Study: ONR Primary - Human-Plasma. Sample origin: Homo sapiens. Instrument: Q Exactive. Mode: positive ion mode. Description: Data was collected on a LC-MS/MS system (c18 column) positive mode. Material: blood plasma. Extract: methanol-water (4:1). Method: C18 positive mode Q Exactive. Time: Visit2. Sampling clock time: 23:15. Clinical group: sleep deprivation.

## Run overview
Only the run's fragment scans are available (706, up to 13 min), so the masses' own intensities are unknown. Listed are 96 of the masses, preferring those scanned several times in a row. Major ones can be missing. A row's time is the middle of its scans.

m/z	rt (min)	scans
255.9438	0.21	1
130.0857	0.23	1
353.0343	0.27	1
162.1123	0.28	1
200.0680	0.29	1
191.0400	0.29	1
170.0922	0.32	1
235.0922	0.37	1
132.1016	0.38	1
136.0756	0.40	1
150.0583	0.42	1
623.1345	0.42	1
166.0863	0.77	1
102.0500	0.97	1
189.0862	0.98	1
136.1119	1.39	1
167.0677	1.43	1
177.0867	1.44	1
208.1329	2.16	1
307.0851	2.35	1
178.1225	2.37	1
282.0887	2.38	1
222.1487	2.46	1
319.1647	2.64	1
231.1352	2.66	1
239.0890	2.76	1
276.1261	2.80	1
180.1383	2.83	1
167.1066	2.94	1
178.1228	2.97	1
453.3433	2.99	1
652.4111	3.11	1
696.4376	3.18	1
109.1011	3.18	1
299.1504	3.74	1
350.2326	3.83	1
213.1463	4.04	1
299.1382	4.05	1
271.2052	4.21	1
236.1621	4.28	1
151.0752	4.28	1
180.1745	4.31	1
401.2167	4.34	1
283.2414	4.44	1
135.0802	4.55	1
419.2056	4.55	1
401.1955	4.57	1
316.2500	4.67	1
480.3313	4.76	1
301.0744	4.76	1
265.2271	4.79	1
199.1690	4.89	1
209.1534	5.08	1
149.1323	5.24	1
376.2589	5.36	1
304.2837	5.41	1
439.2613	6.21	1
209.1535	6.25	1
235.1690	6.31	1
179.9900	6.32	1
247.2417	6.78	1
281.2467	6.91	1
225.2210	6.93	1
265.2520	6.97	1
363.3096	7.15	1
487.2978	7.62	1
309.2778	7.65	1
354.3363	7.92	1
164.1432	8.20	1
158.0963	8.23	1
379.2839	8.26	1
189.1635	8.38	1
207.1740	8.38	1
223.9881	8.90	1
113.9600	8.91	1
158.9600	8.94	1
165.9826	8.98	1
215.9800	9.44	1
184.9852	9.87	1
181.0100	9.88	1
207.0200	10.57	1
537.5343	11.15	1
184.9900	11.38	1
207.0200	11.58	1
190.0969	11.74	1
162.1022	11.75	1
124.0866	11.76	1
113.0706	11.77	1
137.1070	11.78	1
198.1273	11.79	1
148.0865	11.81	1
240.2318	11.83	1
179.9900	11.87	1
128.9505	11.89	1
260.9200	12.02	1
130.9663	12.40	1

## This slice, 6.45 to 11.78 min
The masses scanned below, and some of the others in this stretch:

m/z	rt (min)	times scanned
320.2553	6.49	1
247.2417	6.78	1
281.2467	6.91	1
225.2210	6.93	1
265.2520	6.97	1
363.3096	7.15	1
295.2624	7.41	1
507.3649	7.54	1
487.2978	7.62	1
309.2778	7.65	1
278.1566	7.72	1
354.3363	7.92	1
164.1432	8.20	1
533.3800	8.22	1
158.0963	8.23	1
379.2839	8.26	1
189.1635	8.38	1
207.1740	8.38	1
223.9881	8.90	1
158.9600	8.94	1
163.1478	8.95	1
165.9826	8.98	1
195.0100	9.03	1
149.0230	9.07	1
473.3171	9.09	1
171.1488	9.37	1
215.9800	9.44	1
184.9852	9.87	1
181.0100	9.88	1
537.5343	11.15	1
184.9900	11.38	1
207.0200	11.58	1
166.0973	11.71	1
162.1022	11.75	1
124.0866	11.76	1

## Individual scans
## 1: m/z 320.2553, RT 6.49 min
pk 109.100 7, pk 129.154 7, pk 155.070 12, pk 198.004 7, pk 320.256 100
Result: Composition C18H35NNaO2+; not identified further. Another ion of the same compound would help confirm this.

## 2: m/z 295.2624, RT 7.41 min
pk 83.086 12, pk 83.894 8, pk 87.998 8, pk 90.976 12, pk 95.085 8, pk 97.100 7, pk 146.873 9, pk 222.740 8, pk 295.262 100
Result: Composition C19H35O2+; not identified further. A better scan would help confirm this.

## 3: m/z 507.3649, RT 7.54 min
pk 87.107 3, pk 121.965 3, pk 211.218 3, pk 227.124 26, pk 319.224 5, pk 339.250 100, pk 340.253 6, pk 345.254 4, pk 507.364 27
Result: Ion formula probably C28H52NaO6+. A better scan would help confirm this. Estimated probability 0.69.
Assigned peaks:
- 227.124 C10H20NaO4+
- 319.224 C18H32NaO3+
- 339.250 C18H36NaO4+
- 507.364 C28H52NaO6+ (precursor)

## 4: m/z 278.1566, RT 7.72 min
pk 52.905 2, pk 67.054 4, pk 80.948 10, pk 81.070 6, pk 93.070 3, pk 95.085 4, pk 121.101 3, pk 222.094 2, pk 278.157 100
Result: Mass differences fit C4H8 to 222.094. Small ions: 121.101 C9H13+, 95.085 C7H11+, 93.070 C7H9+, 81.070 C6H9+, 67.054 C5H7+.

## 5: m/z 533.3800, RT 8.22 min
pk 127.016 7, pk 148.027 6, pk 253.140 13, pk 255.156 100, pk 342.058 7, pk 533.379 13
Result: Ion formula probably C30H54NaO6+. Estimated probability 0.53.
Assigned peaks:
- 255.156 C12H24NaO4+
- 533.379 C30H54NaO6+ (precursor)

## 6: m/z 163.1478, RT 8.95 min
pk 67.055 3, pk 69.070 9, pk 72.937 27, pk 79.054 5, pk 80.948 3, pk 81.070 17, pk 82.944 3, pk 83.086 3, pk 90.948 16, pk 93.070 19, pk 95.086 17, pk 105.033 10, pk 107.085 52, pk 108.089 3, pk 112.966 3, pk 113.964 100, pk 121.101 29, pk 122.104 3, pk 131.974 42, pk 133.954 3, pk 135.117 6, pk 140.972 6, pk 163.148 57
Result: Composition C12H19+; not identified further.

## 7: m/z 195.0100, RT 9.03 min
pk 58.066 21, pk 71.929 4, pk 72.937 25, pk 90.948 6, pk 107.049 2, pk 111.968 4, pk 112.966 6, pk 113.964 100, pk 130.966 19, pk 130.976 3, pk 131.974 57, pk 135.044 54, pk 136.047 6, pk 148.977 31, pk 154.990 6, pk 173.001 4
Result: Reads as inorganic or metal-containing ion. Estimated probability 0.80.

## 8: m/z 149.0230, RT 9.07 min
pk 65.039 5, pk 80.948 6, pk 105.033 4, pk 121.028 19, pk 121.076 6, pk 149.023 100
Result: Composition C8H5O3+; not identified further. Estimated probability 1.00.
Assigned peaks:
- 65.039 C5H5+
- 105.033 C7H5O+
- 121.028 C7H5O2+
- 149.023 C8H5O3+ (precursor)

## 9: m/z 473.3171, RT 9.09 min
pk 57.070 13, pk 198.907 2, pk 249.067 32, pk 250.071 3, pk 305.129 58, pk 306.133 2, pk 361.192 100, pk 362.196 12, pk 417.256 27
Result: Ion C29H46O3P+, likely [M+H]+ of C29H45O3P; structure open. Estimated probability 0.93. Likely class: Benzene and substituted derivatives.
Assigned peaks:
- 57.070 C4H9+
- 249.067 C13H14O3P+
- 305.129 C17H22O3P+
- 361.192 C21H30O3P+
- 417.256 C25H38O3P+
Candidates for C29H45O3P [M+H]+, with the chance of each:
- CC(C)(C)c1ccc(OP(C)(=O)Oc2ccc(C(C)(C)C)cc2C(C)(C)C)c(C(C)(C)C)c1 0.25
- bis(2,4-ditert-butylphenyl) methyl phosphite, COP(Oc1ccc(C(C)(C)C)cc1C(C)(C)C)Oc1ccc(C(C)(C)C)cc1C(C)(C)C 0.14
- Cc1cc(C(C)(C)C)c(OP(O)Oc2ccc(C(C)(C)C)cc2C(C)(C)C)c(C(C)(C)C)c1 0.11
- something else 0.50

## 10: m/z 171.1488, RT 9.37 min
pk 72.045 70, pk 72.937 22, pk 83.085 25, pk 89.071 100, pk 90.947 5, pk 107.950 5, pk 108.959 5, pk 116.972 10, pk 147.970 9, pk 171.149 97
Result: Ion C9H19N2O+, likely [M+H]+ of C9H18N2O; structure open. Estimated probability 0.98.
Assigned peaks:
- 72.045 C3H6NO+
- 83.085 C6H11+
- 89.071 C3H9N2O+
- 171.149 C9H19N2O+ (precursor)
Candidates for C9H18N2O [M+H]+, with the chance of each:
- 3-Cyclohexyl-1,1-dimethylurea, CN(C)C(=O)NC1CCCCC1 0.42
- something else 0.58

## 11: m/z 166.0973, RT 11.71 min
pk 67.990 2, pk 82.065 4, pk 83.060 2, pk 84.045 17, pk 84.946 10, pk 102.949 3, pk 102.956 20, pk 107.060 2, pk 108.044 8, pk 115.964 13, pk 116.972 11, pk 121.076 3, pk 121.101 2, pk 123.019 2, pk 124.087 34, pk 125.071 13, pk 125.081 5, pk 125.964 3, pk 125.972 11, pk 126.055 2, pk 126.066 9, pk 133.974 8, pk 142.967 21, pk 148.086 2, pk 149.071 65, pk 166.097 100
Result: Composition C8H12N3O+; not identified further. Estimated probability 0.93.
Assigned peaks:
- 82.065 C5H8N+
- 84.045 C4H6NO+
- 108.044 C6H6NO+
- 124.087 C6H10N3+
- 125.071 C6H9N2O+
- 126.066 C5H8N3O+
- 149.071 C8H9N2O+
- 166.097 C8H12N3O+ (precursor)

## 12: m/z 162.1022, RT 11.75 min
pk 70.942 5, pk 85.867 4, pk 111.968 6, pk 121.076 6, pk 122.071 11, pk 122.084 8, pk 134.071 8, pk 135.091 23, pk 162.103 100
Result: Composition C9H12N3+; not identified further. Estimated probability 0.99.
Assigned peaks:
- 121.076 C7H9N2+
- 122.071 C6H8N3+
- 122.084 C7H10N2+•
- 134.071 C7H8N3+
- 135.091 C8H11N2+
- 162.103 C9H12N3+ (precursor)

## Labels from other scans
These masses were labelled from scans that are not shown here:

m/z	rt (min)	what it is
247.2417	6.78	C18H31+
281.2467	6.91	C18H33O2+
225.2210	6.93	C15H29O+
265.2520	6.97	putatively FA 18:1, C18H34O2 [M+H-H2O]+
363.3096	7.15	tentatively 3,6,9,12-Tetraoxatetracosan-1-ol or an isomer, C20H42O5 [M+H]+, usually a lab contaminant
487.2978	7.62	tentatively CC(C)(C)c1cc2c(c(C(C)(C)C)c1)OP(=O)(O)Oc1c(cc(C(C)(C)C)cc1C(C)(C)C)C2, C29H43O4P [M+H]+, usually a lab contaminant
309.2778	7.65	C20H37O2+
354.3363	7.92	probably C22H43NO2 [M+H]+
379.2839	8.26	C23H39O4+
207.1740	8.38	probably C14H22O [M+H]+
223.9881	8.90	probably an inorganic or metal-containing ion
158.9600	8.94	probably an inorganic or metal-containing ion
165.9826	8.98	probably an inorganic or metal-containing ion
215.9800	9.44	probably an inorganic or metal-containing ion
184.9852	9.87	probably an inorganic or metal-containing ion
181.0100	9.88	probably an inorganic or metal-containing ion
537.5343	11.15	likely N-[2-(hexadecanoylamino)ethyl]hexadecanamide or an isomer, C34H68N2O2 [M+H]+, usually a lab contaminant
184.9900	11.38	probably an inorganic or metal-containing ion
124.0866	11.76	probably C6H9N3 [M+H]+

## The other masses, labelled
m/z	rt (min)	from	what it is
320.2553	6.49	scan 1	probably C18H35NNaO2+
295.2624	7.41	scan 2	probably C19H35O2+
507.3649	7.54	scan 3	tentatively C28H52NaO6+
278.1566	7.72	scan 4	unknown
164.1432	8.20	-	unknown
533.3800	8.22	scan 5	tentatively C30H54NaO6+
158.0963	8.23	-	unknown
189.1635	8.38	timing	probably [M+H-H2O]+ of the molecule that gives 207.1740 (C14H22O)
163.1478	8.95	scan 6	probably C12H19+
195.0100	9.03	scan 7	probably an inorganic or metal-containing ion
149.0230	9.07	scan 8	C8H5O3+
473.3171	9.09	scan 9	probably C29H45O3P [M+H]+
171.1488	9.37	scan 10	probably C9H18N2O [M+H]+
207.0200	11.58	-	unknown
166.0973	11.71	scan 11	C8H12N3O+
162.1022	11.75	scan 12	C9H12N3+

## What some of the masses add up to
- At 8.38 min, 2 masses probably come from one molecule, C14H22O: 207.1740 [M+H]+ and 189.1635 [M+H-H2O]+.